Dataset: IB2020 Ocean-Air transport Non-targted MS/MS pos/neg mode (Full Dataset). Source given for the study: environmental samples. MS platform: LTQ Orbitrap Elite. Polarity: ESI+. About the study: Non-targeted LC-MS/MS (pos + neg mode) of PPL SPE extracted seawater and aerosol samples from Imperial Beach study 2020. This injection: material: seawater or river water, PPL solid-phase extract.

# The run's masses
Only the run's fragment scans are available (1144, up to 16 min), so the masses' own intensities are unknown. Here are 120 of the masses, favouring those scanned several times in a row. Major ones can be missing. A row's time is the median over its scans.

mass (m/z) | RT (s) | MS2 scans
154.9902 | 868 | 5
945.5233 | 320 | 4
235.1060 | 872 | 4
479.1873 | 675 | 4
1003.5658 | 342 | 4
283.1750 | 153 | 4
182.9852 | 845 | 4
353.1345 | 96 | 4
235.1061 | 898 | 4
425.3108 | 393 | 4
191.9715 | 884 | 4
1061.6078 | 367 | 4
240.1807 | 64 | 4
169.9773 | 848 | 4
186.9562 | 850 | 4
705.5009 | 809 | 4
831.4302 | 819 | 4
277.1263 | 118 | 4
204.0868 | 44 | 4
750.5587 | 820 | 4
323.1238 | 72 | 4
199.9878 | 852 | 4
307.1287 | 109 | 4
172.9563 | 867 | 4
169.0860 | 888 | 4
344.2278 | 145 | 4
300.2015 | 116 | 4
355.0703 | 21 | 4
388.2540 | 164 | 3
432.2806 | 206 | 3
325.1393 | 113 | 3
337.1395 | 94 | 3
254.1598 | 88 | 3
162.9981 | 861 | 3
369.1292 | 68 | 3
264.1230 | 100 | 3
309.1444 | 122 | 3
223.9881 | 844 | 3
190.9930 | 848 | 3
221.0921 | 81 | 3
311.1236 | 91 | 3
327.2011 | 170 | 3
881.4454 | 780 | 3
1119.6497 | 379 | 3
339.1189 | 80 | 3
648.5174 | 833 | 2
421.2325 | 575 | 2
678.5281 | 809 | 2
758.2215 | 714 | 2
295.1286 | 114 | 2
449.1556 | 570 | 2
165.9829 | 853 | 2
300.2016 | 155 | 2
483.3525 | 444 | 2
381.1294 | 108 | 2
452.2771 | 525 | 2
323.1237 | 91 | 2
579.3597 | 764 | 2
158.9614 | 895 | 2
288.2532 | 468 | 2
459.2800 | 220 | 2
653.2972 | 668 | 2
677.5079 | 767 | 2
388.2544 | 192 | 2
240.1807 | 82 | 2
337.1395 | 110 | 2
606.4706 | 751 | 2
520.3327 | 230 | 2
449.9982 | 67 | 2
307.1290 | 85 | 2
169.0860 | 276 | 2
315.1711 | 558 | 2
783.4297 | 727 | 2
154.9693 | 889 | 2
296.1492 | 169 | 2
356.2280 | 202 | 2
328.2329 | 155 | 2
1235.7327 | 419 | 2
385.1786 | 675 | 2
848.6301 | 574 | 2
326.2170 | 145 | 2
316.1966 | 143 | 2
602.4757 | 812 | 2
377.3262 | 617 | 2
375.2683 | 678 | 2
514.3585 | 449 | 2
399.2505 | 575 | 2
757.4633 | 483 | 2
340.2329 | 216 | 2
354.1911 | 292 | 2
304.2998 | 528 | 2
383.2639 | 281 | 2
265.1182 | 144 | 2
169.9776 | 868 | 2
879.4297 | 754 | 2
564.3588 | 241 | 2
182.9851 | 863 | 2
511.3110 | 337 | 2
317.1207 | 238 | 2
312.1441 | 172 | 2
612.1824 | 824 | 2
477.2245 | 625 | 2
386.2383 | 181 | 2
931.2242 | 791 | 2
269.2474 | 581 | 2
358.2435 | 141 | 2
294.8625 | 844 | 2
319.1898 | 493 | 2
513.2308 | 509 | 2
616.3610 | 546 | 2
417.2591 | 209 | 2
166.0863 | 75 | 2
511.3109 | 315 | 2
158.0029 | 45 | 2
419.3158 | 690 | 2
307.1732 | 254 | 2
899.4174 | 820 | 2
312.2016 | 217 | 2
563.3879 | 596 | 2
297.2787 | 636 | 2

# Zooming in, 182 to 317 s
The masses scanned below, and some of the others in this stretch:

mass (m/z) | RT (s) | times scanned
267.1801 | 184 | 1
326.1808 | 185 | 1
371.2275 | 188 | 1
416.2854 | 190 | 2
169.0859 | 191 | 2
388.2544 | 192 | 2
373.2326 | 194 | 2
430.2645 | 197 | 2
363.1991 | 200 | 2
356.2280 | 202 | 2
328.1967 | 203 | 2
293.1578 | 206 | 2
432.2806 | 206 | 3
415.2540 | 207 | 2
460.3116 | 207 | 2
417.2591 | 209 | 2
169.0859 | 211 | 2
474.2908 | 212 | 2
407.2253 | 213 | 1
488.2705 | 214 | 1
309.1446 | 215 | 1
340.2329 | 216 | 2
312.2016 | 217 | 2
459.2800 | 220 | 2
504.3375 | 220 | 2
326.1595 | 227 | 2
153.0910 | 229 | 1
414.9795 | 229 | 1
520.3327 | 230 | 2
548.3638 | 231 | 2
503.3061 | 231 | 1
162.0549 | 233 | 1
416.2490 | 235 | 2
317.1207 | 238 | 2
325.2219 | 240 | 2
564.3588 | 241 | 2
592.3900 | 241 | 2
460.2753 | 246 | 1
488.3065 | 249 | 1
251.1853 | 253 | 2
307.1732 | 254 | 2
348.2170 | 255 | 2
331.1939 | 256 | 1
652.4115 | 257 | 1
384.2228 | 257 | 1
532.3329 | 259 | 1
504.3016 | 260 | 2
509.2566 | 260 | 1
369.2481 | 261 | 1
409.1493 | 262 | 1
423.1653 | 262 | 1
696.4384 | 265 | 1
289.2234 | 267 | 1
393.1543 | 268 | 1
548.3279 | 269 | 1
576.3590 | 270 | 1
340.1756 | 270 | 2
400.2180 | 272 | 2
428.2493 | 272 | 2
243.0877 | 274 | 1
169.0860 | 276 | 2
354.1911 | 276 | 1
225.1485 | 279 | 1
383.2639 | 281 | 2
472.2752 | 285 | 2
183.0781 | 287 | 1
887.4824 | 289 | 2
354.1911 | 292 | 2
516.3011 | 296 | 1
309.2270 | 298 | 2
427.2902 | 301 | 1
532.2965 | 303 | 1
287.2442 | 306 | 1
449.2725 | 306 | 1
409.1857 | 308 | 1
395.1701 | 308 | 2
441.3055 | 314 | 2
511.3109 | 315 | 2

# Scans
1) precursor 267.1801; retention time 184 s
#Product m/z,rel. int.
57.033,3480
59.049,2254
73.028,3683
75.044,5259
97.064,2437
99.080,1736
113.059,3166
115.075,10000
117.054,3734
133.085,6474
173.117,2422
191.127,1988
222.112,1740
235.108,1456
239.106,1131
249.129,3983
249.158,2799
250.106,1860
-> Ion C12H27O6+, likely [M+H]+ of C12H26O6; structure open. Confidence 0.98.
Fragment ions:
- m/z 57.033 C3H5O+
- m/z 59.049 C3H7O+
- m/z 73.028 C3H5O2+
- m/z 75.044 C3H7O2+
- m/z 97.064 C6H9O+
- m/z 99.080 C6H11O+
- m/z 113.059 C6H9O2+
- m/z 115.075 C6H11O2+
- m/z 117.054 C5H9O3+
- m/z 133.085 C6H13O3+
- m/z 173.117 C9H17O3+
- m/z 191.127 C9H19O4+ (loss of C3H8O2)
Chance of each structure for C12H26O6 [M+H]+:
- 1-[2,3-bis(2-hydroxypropoxy)propoxy]propan-2-ol, CC(O)COCC(COCC(C)O)OCC(C)O (18%)
- other (82%)

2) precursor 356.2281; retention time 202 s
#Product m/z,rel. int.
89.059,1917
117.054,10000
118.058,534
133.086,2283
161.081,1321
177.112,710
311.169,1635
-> Ion C15H34NO8+, likely [M+NH4]+ of C15H30O8; structure open. Confidence 0.95.
Fragment ions:
- m/z 89.059 C4H9O2+
- m/z 117.054 C5H9O3+
- m/z 133.086 C6H13O3+
- m/z 161.081 C7H13O4+
- m/z 177.112 C8H17O4+
- m/z 311.169 C13H27O8+ (loss of C2H7N)

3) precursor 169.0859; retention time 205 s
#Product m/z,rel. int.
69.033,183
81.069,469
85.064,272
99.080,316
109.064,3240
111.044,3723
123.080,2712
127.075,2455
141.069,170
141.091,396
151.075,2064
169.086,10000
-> Ion C9H13O3+, likely [M+H]+ of C9H12O3; structure open. Confidence 0.84.
Fragment ions:
- m/z 69.033 C4H5O+
- m/z 81.069 C6H9+ (loss of C3H4O3)
- m/z 85.064 C5H9O+ (loss of C4H4O2)
- m/z 99.080 C6H11O+ (loss of C3H2O2)
- m/z 109.064 C7H9O+ (loss of C2H4O2)
- m/z 111.044 C6H7O2+ (loss of C3H6O)
- m/z 123.080 C8H11O+ (loss of CH2O2)
- m/z 127.075 C7H11O2+ (loss of C2H2O)
- m/z 141.091 C8H13O2+ (loss of CO)
- m/z 151.075 C9H11O2+ (loss of H2O)
- m/z 169.086 precursor
Chance of each structure for C9H12O3 [M+H]+:
- 3-methyl-2-(3-oxobutyl)-2H-furan-5-one, CC(=O)CCC1OC(=O)C=C1C (13%)
- 3,5-dimethyl-5-(2-oxopropyl)furan-2-one, CC(=O)CC1(C)C=C(C)C(=O)O1 (4%)
- 8-oxaspiro[4.5]decane-7,9-dione, O=C1CC2(CCCC2)CC(=O)O1 (3%)
- other (80%)

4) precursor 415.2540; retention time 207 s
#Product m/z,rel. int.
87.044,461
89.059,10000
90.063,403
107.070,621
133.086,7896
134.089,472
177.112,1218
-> C18H38O10, [M+H]+: Nonaethylene glycol or an isomer (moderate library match). OCCOCCOCCOCCOCCOCCOCCOCCOCCO. Belongs to Organic oxygen compounds / Organooxygen compounds.
Fragment ions:
- m/z 87.044 C4H7O2+
- m/z 89.059 C4H9O2+
- m/z 107.070 C4H11O3+
- m/z 133.086 C6H13O3+
- m/z 177.112 C8H17O4+

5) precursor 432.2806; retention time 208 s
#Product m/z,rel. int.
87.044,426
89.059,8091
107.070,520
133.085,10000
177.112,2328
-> Comes out with scan 4, and the two masses fit one molecule, C18H38O10, as [M+H]+ there and [M+NH4]+ here. Likely Nonaethylene glycol, OCCOCCOCCOCCOCCOCCOCCOCCOCCO (C18H38O10, [M+NH4]+). Confidence 0.88. Likely class: Organooxygen compounds.
Fragment ions:
- m/z 87.044 C4H7O2+
- m/z 89.059 C4H9O2+ (*CCOCCO)
- m/z 107.070 C4H11O3+ (*OCCOCCO)
- m/z 133.085 C6H13O3+ (*CCOCCOCCO)
- m/z 177.112 C8H17O4+ (*CCOCCOCCOCCO)
Chance of each structure for C18H38O10 [M+NH4]+:
- Nonaethylene glycol, OCCOCCOCCOCCOCCOCCOCCOCCOCCO (88%)
- other (12%)

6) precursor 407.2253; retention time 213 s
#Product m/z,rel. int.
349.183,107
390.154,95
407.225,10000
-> Ion C17H36NaO9+, likely [M+Na]+ of C17H36O9; structure open. This ion alone may not settle the call. Confidence 0.91.
Fragment ions:
- m/z 349.183 C14H30NaO8+ (loss of C3H6O)
- m/z 407.225 precursor

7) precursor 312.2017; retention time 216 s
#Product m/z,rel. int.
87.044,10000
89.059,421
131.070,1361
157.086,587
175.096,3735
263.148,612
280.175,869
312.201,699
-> Ion C13H30NO7+, likely [M+NH4]+ of C13H26O7; structure open. Confidence 0.99. Likely class: Organooxygen compounds.
Fragment ions:
- m/z 87.044 C4H7O2+
- m/z 89.059 C4H9O2+
- m/z 131.070 C6H11O3+
- m/z 157.086 C8H13O3+
- m/z 263.148 C12H23O6+
- m/z 280.175 C12H26NO6+ (loss of CH4O)
- m/z 312.201 precursor
Chance of each structure for C13H26O7 [M+NH4]+:
- COCCOCCOCCOCCOCCOC(C)=O (18%)
- 2-methoxy-1,4,7,10,13,16-hexaoxacyclooctadecane, COC1COCCOCCOCCOCCOCCO1 (7%)
- COCCOCCOCCOCCOCCOCC=O (3%)
- other (72%)

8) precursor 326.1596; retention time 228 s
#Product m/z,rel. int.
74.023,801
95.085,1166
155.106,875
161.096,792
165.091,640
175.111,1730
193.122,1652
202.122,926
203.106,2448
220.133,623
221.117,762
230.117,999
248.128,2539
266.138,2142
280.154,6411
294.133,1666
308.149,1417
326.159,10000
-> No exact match. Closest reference: 3-Pyrrolidineacetic acid, 2-carboxy-4-[(1Z,3E,5R)-5-carboxy-1-methyl-1,3-hexadien-1-yl]-, (2S,3S,4S)-, CC(=CC=CC(C)C(=O)O)C1CNC(C(=O)O)C1CC(=O)O ([M+H]+ 312.1442), shifted by +14.0157 (+CH2). Likely C16H23NO6, observed as [M+H]+. The link is tentative.
Fragment ions:
- m/z 95.085 C7H11+
- m/z 155.106 C9H15O2+
- m/z 161.096 C11H13O+
- m/z 165.091 C10H13O2+
- m/z 175.111 C12H15O+
- m/z 193.122 C12H17O2+
- m/z 202.122 C13H16NO+
- m/z 203.106 C13H15O2+
- m/z 220.133 C13H18NO2+
- m/z 221.117 C13H17O3+
- m/z 230.117 C14H16NO2+
- m/z 248.128 C14H18NO3+ (loss of C2H6O3)
- m/z 266.138 C14H20NO4+ (loss of C2H4O2)
- m/z 280.154 C15H22NO4+ (loss of CH2O2)
- m/z 294.133 C15H20NO5+ (loss of CH4O)
- m/z 308.149 C16H22NO5+ (loss of H2O)
- m/z 326.159 precursor

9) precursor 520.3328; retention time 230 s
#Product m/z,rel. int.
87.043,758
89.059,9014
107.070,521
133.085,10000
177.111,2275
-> Level 2: undecaethylene glycol | C22H46O12 | [M+NH4]+ | OCCOCCOCCOCCOCCOCCOCCOCCOCCOCCOCCO. Class: Organooxygen compounds.
Fragment ions:
- m/z 87.043 C4H7O2+
- m/z 89.059 C4H9O2+ (*CCOCCO)
- m/z 133.085 C6H13O3+ (*CCOCCOCCO)
- m/z 177.111 C8H17O4+ (*CCOCCOCCOCCO)

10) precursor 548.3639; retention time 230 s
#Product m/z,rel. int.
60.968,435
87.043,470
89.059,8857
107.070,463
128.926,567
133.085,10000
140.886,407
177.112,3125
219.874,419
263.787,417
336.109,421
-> Ion C24H54NO12+, likely [M+NH4]+ of C24H50O12; structure open. Confidence 0.92. Likely class: Organooxygen compounds.
Fragment ions:
- m/z 87.043 C4H7O2+
- m/z 89.059 C4H9O2+
- m/z 107.070 C4H11O3+
- m/z 133.085 C6H13O3+
- m/z 177.112 C8H17O4+
Chance of each structure for C24H50O12 [M+NH4]+:
- CCOCCOCCOCCOCCOCCOCCOCCOCCOCCOCCOCCO (in silico) (13%)
- other (87%)

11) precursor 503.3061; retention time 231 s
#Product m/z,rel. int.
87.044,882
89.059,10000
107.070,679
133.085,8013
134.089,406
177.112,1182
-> Appears at about the same time as scan 9, and together they fit one molecule, C22H46O12, as [M+NH4]+ there and [M+H]+ here. Level 2: undecaethylene glycol | C22H46O12 | [M+H]+ | O(CCO)CCOCCOCCOCCOCCOCCOCCOCCOCCOCCO. Class: Organooxygen compounds.
Fragment ions:
- m/z 87.044 C4H7O2+
- m/z 89.059 C4H9O2+ (*CCOCCO)
- m/z 107.070 C4H11O3+ (*OCCOCCO)
- m/z 133.085 C6H13O3+ (*CCOCCOCCO)
- m/z 177.112 C8H17O4+ (*CCOCCOCCOCCO)

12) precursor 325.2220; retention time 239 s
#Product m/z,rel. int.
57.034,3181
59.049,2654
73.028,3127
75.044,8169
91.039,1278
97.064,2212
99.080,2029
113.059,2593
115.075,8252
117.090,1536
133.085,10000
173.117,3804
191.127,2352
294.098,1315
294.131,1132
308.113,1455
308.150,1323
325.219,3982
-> Ion C15H33O7+, likely [M+H]+ of C15H32O7; structure open. Confidence 0.98.
Fragment ions:
- m/z 57.034 C3H5O+
- m/z 59.049 C3H7O+
- m/z 73.028 C3H5O2+
- m/z 75.044 C3H7O2+
- m/z 91.039 C3H7O3+
- m/z 97.064 C6H9O+
- m/z 99.080 C6H11O+
- m/z 113.059 C6H9O2+
- m/z 115.075 C6H11O2+
- m/z 117.090 C6H13O2+
- m/z 133.085 C6H13O3+
- m/z 173.117 C9H17O3+
- m/z 191.127 C9H19O4+
- m/z 325.219 precursor

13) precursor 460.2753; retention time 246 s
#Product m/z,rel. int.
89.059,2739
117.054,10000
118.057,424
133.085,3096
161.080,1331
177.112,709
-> Likely COC(=O)COCCOCCOCCOCCOCCOCCOCCOCCO (C19H38O11, [M+NH4]+). Confidence 0.74. Likely class: Carboxylic acids and derivatives.
Fragment ions:
- m/z 89.059 C4H9O2+ (*CCOCCO)
- m/z 117.054 C5H9O3+
- m/z 133.085 C6H13O3+ (*CCOCCOCCO)
- m/z 161.080 C7H13O4+
- m/z 177.112 C8H17O4+ (*CCOCCOCCOCCO)
Chance of each structure for C19H38O11 [M+NH4]+:
- COC(=O)COCCOCCOCCOCCOCCOCCOCCOCCO (74%)
- O=C(O)CCOCCOCCOCCOCCOCCOCCOCCOCCO (5%)
- other (21%)

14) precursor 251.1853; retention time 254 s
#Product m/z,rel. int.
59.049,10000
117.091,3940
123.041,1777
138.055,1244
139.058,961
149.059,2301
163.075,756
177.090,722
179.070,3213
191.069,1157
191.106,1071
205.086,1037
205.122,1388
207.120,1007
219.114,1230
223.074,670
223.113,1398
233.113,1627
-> [M+H]+ of C12H26O5; best candidate, uncertain: Tetrapropylene glycol, CC(O)COC(C)COC(C)COC(C)CO.

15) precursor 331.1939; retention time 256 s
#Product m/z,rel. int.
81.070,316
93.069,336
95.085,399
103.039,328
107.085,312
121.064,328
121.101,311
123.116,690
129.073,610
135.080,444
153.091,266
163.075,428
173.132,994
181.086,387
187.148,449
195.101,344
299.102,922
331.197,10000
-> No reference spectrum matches. No confident formula. Low-mass fragments fit 173.132 C13H17+, 153.091 C9H13O2+, 123.116 C9H15+, 121.101 C9H13+, 121.064 C8H9O+, 107.085 C8H11+, 103.039 C4H7O3+, 95.085 C7H11+, 93.069 C7H9+, 81.070 C6H9+.

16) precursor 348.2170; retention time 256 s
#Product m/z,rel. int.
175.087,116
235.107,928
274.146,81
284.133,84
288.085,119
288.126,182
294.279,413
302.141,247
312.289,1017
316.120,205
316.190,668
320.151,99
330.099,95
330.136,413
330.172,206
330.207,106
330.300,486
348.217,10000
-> Ion formula probably C20H30NO4+.

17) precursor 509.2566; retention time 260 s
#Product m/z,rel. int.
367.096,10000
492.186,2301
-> The ion is C21H42NaO12+. This ion alone may not settle the call.

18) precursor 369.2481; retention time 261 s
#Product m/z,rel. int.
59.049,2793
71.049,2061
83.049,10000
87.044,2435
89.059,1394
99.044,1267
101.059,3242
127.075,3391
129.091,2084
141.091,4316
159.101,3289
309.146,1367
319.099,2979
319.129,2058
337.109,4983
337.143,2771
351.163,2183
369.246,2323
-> Ion formula probably C17H37O8+. This spectrum alone may not be enough to confirm it. Confidence 0.54.
Fragment ions:
- m/z 59.049 C3H7O+
- m/z 71.049 C4H7O+
- m/z 83.049 C5H7O+
- m/z 87.044 C4H7O2+
- m/z 89.059 C4H9O2+
- m/z 99.044 C5H7O2+
- m/z 101.059 C5H9O2+
- m/z 127.075 C7H11O2+
- m/z 129.091 C7H13O2+
- m/z 141.091 C8H13O2+
- m/z 159.101 C8H15O3+
- m/z 369.246 precursor

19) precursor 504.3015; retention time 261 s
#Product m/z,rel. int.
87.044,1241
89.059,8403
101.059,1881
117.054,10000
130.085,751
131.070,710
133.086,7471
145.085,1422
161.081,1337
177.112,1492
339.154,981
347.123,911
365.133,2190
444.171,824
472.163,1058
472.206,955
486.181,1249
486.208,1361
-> Likely COC(=O)COCCOCCOCCOCCOCCOCCOCCOCCOCCO (C21H42O12, [M+NH4]+). Confidence 0.72. Likely class: Carboxylic acids and derivatives.
Fragment ions:
- m/z 87.044 C4H7O2+
- m/z 89.059 C4H9O2+ (*CCOCCO)
- m/z 101.059 C5H9O2+
- m/z 117.054 C5H9O3+
- m/z 131.070 C6H11O3+
- m/z 133.086 C6H13O3+ (*CCOCCOCCO)
- m/z 145.085 C7H13O3+
- m/z 161.081 C7H13O4+
- m/z 177.112 C8H17O4+ (*CCOCCOCCOCCO)
Chance of each structure for C21H42O12 [M+NH4]+:
- COC(=O)COCCOCCOCCOCCOCCOCCOCCOCCOCCO (72%)
- other (28%)

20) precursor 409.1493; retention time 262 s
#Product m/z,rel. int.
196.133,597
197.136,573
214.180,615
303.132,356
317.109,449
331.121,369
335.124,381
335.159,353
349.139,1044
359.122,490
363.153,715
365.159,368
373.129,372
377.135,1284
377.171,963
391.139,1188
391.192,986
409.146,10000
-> The ion is C20H25O9+. This scan alone may not settle the call.

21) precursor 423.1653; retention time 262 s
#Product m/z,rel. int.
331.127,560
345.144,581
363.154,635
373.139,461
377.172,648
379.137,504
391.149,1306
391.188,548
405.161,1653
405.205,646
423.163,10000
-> Ion formula probably C21H27O9+. This scan alone may not settle the call.

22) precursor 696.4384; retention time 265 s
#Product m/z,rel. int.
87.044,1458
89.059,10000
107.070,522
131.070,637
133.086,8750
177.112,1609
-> Likely HO-PEG15-OH, OCCOCCOCCOCCOCCOCCOCCOCCOCCOCCOCCOCCOCCOCCOCCO (C30H62O16, [M+NH4]+). Confidence 0.89. Likely class: Organooxygen compounds.
Fragment ions:
- m/z 87.044 C4H7O2+
- m/z 89.059 C4H9O2+ (*CCOCCO)
- m/z 107.070 C4H11O3+ (*OCCOCCO)
- m/z 131.070 C6H11O3+
- m/z 133.086 C6H13O3+ (*CCOCCOCCO)
- m/z 177.112 C8H17O4+ (*CCOCCOCCOCCO)
Chance of each structure for C30H62O16 [M+NH4]+:
- HO-PEG15-OH, OCCOCCOCCOCCOCCOCCOCCOCCOCCOCCOCCOCCOCCOCCOCCO (89%)
- other (11%)

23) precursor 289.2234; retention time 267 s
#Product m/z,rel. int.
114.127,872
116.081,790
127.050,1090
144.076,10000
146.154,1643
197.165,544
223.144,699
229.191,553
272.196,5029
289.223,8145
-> Ion C13H29N4O3+; neutral C13H28N4O3, RDBE 2; structure open.
Fragment ions:
- m/z 114.127 C7H16N+
- m/z 116.081 C4H10N3O+
- m/z 127.050 C5H7N2O2+
- m/z 144.076 C5H10N3O2+
- m/z 146.154 C8H20NO+
- m/z 197.165 C11H21N2O+ (loss of C2H8N2O2)
- m/z 229.191 C12H25N2O2+ (loss of CH4N2O)
- m/z 272.196 C13H26N3O3+ (loss of NH3)
- m/z 289.223 precursor

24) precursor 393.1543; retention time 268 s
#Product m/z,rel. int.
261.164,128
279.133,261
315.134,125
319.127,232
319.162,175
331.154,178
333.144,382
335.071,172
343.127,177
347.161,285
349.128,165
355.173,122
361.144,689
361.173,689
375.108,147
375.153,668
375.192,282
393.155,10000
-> The ion is C20H25O8+. This scan alone may not settle the call.

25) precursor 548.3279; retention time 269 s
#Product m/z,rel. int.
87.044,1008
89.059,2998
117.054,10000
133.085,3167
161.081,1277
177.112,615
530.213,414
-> Likely COC(=O)COCCOCCOCCOCCOCCOCCOCCOCCOCCOCCO (C23H46O13, [M+NH4]+). Confidence 0.73. Likely class: Carboxylic acids and derivatives.
Fragment ions:
- m/z 87.044 C4H7O2+
- m/z 89.059 C4H9O2+ (*CCOCCO)
- m/z 117.054 C5H9O3+
- m/z 133.085 C6H13O3+ (*CCOCCOCCO)
- m/z 161.081 C7H13O4+
- m/z 177.112 C8H17O4+ (*CCOCCOCCOCCO)
Chance of each structure for C23H46O13 [M+NH4]+:
- COC(=O)COCCOCCOCCOCCOCCOCCOCCOCCOCCOCCO (73%)
- O=C(O)CCOCCOCCOCCOCCOCCOCCOCCOCCOCCOCCO (4%)
- other (23%)

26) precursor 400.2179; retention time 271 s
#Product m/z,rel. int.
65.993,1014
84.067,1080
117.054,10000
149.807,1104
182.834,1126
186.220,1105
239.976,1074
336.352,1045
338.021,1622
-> Ion C16H34NO10+, likely [M+NH4]+ of C16H30O10; structure open. Confidence 0.91. Likely class: Carboxylic acids and derivatives. This scan alone may not settle the call.
Fragment ions:
- m/z 117.054 C5H9O3+
Chance of each structure for C16H30O10 [M+NH4]+:
- COC(=O)COCCOCCOCCOCCOCCOCC(=O)OC (42%)
- O=C(O)CCOCCOCCOCCOCCOCCOCCC(=O)O (3%)
- other (55%)

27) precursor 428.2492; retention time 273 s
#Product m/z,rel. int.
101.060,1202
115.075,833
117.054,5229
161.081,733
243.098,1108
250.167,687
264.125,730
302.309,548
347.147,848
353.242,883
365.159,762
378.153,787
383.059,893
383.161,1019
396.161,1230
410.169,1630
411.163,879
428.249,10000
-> Ion formula probably C18H38NO10+. This scan alone may not settle the call.

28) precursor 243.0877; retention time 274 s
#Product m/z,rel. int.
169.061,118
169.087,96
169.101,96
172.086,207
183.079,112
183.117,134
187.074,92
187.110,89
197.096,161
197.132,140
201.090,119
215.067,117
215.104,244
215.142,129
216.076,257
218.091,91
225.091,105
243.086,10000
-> The ion is C12H11N4O2+. This scan alone may not settle the call.

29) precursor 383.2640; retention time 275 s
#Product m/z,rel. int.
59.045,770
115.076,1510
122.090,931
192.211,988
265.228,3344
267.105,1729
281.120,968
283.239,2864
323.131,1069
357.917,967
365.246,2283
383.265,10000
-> The ion is C18H39O8+. This scan alone may not settle the call.

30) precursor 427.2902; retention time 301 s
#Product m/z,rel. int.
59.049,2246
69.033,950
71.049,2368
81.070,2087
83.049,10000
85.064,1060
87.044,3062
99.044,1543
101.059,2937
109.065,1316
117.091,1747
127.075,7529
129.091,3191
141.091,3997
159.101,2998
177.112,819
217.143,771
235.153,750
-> Ion C20H43O9+, likely [M+H]+ of C20H42O9; structure open. Confidence 0.98. Likely class: Organooxygen compounds.
Fragment ions:
- m/z 59.049 C3H7O+
- m/z 69.033 C4H5O+
- m/z 71.049 C4H7O+
- m/z 81.070 C6H9+
- m/z 83.049 C5H7O+
- m/z 85.064 C5H9O+
- m/z 87.044 C4H7O2+
- m/z 99.044 C5H7O2+
- m/z 101.059 C5H9O2+
- m/z 109.065 C7H9O+
- m/z 117.091 C6H13O2+
- m/z 127.075 C7H11O2+
- m/z 129.091 C7H13O2+
- m/z 141.091 C8H13O2+
- m/z 159.101 C8H15O3+
- m/z 177.112 C8H17O4+
- m/z 217.143 C11H21O4+
- m/z 235.153 C11H23O5+
Chance of each structure for C20H42O9 [M+H]+:
- CC(O)COCC(COCC(C)O)(COCC(C)O)COCC(C)OCC(C)O (11%)
- CC(O)COCC(CO)(COCC(C)OCC(C)O)COCC(C)OCC(C)O (7%)
- other (82%)

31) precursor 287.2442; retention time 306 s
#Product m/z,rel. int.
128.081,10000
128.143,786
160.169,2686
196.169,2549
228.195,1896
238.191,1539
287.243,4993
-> Ion C14H31N4O2+, likely [M+H]+ of C14H30N4O2; structure open. Confidence 0.95.
Fragment ions:
- m/z 128.081 C5H10N3O+
- m/z 128.143 C8H18N+
- m/z 160.169 C9H22NO+
- m/z 196.169 C12H22NO+ (loss of C2H9N3O)
- m/z 228.195 C13H26NO2+ (loss of CH5N3)
- m/z 238.191 C13H24N3O+
- m/z 287.243 precursor

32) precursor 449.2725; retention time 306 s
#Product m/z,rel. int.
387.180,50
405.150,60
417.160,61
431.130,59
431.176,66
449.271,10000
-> Ion formula probably C20H42NaO9+. This ion alone may not settle the call.

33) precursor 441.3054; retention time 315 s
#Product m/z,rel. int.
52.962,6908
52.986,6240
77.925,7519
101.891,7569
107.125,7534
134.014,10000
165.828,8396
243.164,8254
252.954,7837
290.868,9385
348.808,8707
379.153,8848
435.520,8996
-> The ion is C21H45O9+. This scan alone may not settle the call.

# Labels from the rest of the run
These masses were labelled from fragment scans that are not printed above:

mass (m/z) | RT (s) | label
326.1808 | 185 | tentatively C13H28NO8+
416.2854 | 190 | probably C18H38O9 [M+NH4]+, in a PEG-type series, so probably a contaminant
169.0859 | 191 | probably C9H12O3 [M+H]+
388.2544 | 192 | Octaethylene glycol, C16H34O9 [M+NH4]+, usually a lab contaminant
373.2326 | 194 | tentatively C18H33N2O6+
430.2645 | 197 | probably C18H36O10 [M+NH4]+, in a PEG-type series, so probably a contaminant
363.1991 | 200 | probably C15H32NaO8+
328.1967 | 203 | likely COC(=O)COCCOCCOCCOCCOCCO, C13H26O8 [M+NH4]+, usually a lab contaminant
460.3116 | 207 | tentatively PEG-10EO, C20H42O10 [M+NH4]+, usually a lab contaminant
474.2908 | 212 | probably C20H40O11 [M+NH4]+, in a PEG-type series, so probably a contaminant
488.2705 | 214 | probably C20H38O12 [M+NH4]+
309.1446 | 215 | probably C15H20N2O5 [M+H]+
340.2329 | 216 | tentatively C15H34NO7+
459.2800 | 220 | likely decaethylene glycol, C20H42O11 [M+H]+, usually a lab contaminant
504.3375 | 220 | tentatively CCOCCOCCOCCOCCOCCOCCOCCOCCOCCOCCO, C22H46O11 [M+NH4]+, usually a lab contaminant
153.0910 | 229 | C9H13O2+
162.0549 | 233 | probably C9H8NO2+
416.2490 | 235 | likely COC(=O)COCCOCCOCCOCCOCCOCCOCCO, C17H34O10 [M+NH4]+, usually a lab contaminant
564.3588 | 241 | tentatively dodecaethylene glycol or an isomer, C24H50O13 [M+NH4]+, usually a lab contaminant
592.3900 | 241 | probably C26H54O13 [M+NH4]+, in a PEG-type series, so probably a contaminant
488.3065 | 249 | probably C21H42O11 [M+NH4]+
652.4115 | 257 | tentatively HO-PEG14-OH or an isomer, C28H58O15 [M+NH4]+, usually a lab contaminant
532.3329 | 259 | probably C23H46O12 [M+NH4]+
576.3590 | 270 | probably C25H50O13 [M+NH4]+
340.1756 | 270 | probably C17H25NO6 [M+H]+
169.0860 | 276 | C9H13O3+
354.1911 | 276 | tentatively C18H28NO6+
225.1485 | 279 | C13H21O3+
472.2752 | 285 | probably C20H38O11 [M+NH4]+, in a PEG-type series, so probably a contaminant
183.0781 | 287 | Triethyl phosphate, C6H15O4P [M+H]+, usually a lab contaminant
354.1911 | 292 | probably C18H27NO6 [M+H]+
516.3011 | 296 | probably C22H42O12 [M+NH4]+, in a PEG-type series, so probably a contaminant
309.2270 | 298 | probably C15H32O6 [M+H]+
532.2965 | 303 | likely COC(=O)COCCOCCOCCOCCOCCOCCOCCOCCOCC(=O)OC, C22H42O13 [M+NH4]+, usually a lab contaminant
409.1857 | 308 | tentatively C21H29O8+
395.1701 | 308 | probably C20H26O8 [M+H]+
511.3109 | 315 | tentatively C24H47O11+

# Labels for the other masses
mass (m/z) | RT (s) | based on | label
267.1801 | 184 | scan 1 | probably C12H26O6 [M+H]+
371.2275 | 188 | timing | probably [M+H]+ of the molecule that gives 388.2544 (Octaethylene glycol), usually a lab contaminant
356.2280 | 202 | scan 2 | probably C15H30O8 [M+NH4]+
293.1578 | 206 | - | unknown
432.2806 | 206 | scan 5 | likely Nonaethylene glycol, C18H38O10 [M+NH4]+, usually a lab contaminant
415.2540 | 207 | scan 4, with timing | probably [M+H]+ of the molecule that gives 432.2806 (likely Nonaethylene glycol), usually a lab contaminant
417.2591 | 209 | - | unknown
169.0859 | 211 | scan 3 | probably C9H12O3 [M+H]+
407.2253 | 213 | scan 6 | probably C17H36O9 [M+Na]+
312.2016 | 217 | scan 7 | probably C13H26O7 [M+NH4]+
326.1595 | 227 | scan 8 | probably C16H23NO6 [M+H]+
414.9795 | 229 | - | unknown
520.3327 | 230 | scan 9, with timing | probably [M+NH4]+ of the molecule that gives 503.3061 (putatively undecaethylene glycol), usually a lab contaminant
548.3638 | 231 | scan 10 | probably C24H50O12 [M+NH4]+, in a PEG-type series, so probably a contaminant
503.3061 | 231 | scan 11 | putatively undecaethylene glycol, C22H46O12 [M+H]+, usually a lab contaminant
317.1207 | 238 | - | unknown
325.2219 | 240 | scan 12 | probably C15H32O7 [M+H]+
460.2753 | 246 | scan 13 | likely COC(=O)COCCOCCOCCOCCOCCOCCOCCOCCO, C19H38O11 [M+NH4]+, usually a lab contaminant
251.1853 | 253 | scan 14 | tentatively Tetrapropylene glycol, C12H26O5 [M+H]+, usually a lab contaminant
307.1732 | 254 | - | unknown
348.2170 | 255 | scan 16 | tentatively C20H30NO4+
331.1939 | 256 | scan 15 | unknown
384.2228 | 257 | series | likely a PEG-type polymer or detergent, in a series 44.026 Da apart in neutral mass
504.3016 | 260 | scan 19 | likely COC(=O)COCCOCCOCCOCCOCCOCCOCCOCCOCCO, C21H42O12 [M+NH4]+, usually a lab contaminant
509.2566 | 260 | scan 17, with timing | probably [M+Na]+ of the molecule that gives 504.3016 (likely COC(=O)COCCOCCOCCOCCOCCOCCOCCOCCOCCO), usually a lab contaminant
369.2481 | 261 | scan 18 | tentatively C17H37O8+
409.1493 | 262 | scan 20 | probably C20H25O9+
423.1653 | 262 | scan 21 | tentatively C21H27O9+
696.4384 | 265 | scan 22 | likely HO-PEG15-OH, C30H62O16 [M+NH4]+, usually a lab contaminant
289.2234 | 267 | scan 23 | C13H29N4O3+
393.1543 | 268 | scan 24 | probably C20H25O8+
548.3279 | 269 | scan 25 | likely COC(=O)COCCOCCOCCOCCOCCOCCOCCOCCOCCOCCO, C23H46O13 [M+NH4]+, usually a lab contaminant
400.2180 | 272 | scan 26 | probably C16H30O10 [M+NH4]+
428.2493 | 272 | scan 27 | tentatively C18H38NO10+, in a PEG-type series, so probably a contaminant
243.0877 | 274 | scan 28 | probably C12H11N4O2+
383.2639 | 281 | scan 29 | probably C18H39O8+
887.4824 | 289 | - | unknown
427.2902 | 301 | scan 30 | probably C20H42O9 [M+H]+
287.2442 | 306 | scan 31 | probably C14H30N4O2 [M+H]+
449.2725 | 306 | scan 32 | tentatively C20H42NaO9+
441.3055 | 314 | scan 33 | probably C21H45O9+

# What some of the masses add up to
- At 192 s, 2 masses probably come from one molecule, Octaethylene glycol (C16H34O9), usually a lab contaminant: 388.2544 [M+NH4]+ and 371.2275 [M+H]+.
- At 206 s, 2 masses probably come from one molecule, likely Nonaethylene glycol (C18H38O10), usually a lab contaminant: 432.2806 [M+NH4]+ and 415.2540 [M+H]+.
- At 231 s, 2 masses probably come from one molecule, putatively undecaethylene glycol (C22H46O12), usually a lab contaminant: 503.3061 [M+H]+ and 520.3327 [M+NH4]+.
- At 260 s, 2 masses probably come from one molecule, likely COC(=O)COCCOCCOCCOCCOCCOCCOCCOCCOCCO (C21H42O12), usually a lab contaminant: 504.3016 [M+NH4]+ and 509.2566 [M+Na]+.